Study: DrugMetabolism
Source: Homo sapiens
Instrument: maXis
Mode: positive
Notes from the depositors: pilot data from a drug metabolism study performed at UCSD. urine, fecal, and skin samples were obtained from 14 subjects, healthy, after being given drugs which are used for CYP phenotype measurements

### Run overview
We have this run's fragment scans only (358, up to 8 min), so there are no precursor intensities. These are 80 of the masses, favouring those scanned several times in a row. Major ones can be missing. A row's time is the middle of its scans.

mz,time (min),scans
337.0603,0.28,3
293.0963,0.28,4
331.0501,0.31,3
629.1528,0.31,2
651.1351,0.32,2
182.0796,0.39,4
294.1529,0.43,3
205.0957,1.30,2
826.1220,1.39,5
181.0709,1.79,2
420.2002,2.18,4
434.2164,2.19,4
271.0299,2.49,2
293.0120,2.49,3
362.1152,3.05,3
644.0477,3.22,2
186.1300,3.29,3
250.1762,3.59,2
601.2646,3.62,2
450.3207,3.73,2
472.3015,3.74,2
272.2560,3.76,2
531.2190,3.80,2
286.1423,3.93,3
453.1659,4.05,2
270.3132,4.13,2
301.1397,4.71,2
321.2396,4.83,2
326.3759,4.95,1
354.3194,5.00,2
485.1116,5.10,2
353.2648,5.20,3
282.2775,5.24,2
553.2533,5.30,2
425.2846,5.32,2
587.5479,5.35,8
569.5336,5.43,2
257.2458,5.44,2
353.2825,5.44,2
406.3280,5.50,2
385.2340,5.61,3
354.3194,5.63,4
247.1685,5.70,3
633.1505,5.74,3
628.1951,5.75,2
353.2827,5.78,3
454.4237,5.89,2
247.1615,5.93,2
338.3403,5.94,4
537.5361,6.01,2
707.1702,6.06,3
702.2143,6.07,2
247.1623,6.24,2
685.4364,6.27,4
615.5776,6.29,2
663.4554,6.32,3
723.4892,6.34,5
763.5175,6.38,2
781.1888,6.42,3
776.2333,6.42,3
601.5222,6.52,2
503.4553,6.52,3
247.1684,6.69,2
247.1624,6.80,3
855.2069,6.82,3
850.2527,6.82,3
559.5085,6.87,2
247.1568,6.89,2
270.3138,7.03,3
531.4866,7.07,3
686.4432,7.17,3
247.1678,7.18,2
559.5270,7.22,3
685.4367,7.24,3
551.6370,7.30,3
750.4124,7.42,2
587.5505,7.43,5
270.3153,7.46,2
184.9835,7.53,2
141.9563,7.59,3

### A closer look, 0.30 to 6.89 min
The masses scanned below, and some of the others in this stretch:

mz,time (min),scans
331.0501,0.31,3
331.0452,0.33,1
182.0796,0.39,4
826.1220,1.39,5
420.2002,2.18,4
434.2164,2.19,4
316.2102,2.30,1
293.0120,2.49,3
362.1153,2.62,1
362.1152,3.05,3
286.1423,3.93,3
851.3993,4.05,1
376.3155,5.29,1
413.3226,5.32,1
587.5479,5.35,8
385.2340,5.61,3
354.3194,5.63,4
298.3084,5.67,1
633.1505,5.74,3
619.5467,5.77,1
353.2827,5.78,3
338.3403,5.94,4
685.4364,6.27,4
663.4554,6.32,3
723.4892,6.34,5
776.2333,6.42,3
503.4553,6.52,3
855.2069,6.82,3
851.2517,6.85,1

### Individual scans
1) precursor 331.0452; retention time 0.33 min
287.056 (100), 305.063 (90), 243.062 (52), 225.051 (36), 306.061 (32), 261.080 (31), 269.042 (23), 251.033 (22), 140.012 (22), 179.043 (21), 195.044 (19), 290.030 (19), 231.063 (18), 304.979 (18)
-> Losses from the precursor: CO2 to 287.056. No confident formula. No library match.

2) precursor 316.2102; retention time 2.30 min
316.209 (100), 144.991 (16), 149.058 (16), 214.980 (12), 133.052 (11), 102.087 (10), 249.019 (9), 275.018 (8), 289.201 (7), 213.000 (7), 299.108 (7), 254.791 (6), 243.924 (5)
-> Best ion formula, uncertain: C16H30NO5+. This scan alone may not settle the call.

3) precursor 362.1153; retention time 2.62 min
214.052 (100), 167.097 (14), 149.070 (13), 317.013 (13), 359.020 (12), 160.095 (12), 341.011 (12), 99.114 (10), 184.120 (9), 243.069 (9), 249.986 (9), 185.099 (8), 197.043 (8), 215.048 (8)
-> Likely 5-hydroxyomeprazole, COc1ccc2nc([S+]([O-])Cc3ncc(CO)c(OC)c3C)[nH]c2c1 or a close isomer (C17H19N3O4S, [M+H]+). Likely class: Benzimidazoles.
Assigned peaks:
  m/z 149.070 C8H9N2O+
  m/z 160.095 C7H14NO3+
  m/z 214.052 C9H12NO3S+ (C8H8N2O lost)
  m/z 243.069 C11H15O4S+ (C6H5N3 lost)
Candidates for C17H19N3O4S [M+H]+, with the chance of each:
  5-hydroxyomeprazole, COc1ccc2nc([S+]([O-])Cc3ncc(CO)c(OC)c3C)[nH]c2c1 (0.45)
  COc1ccc2nc([S+]([O-])Cc3c(C)c(OC)c(C)c[n+]3[O-])[nH]c2c1 (0.05)
  not listed (0.50)

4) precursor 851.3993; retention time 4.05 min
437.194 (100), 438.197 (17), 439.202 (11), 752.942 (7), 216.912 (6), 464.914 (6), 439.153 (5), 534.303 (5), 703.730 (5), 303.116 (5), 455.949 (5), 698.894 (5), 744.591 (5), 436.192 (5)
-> Best ion formula, uncertain: C48H60NaO12+. This scan alone may not settle the call.

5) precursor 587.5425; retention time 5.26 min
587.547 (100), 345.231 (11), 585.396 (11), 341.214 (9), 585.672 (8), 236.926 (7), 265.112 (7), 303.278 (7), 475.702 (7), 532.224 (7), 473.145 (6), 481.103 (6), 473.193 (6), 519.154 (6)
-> Best ion formula, uncertain: C36H72N2NaO2+. Another ion of the same compound would help confirm this.

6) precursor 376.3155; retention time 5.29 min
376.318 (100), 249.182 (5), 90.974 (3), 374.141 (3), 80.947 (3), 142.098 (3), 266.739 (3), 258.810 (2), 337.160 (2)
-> The ion is C22H43NNaO2+. Another ion of the same compound would help confirm this.

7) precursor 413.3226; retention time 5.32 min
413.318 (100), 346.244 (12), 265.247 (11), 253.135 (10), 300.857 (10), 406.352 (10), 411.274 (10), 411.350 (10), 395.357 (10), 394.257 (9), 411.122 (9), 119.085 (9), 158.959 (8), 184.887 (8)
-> The ion is C22H46NaO5+. Another ion of the same compound would help confirm this.

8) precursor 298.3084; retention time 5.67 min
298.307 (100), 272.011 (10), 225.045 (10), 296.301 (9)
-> Best ion formula, uncertain: C19H40NO+.

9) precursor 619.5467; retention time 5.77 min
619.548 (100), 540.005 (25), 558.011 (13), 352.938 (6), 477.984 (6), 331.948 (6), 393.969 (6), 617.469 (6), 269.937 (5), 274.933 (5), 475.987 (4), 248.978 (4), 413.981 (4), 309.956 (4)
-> Reads as inorganic or metal-containing ion. This scan alone may not settle the call.

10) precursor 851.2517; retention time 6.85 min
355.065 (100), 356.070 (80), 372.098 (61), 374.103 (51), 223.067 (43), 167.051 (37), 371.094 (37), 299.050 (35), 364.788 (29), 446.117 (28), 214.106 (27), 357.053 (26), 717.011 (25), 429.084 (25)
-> Reads as siloxane background ion. This scan alone may not settle the call.

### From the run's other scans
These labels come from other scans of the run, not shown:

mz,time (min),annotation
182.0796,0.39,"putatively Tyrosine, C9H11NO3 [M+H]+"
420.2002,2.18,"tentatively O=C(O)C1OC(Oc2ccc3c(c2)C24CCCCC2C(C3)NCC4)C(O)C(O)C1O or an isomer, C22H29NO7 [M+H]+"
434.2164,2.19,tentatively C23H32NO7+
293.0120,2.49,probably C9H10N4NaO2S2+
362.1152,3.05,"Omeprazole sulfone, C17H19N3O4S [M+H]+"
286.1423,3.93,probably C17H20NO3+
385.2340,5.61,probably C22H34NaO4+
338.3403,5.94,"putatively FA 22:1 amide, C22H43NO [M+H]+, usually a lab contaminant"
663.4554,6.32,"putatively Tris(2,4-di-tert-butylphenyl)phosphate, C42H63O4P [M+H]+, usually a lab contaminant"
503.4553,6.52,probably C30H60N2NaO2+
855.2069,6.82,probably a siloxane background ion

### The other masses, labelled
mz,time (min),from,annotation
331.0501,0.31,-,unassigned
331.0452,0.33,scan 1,unassigned
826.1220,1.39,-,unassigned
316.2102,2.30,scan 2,tentatively C16H30NO5+
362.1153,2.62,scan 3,"likely 5-hydroxyomeprazole or an isomer, C17H19N3O4S [M+H]+"
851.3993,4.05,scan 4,tentatively C48H60NaO12+
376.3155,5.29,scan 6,probably C22H43NNaO2+
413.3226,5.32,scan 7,probably C22H46NaO5+
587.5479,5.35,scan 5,tentatively C36H72N2NaO2+
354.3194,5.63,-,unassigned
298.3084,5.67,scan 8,tentatively C19H40NO+
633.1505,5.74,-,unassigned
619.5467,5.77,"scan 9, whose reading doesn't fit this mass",unassigned
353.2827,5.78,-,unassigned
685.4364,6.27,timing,"probably [M+Na]+ of the molecule that gives 663.4554 (putatively Tris(2,4-di-tert-butylphenyl)phosphate), usually a lab contaminant"
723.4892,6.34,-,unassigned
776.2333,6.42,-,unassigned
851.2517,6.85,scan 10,probably a siloxane background ion

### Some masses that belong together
- At 6.32 min, 2 masses probably come from one molecule, putatively Tris(2,4-di-tert-butylphenyl)phosphate (C42H63O4P), usually a lab contaminant: 663.4554 [M+H]+ and 685.4364 [M+Na]+.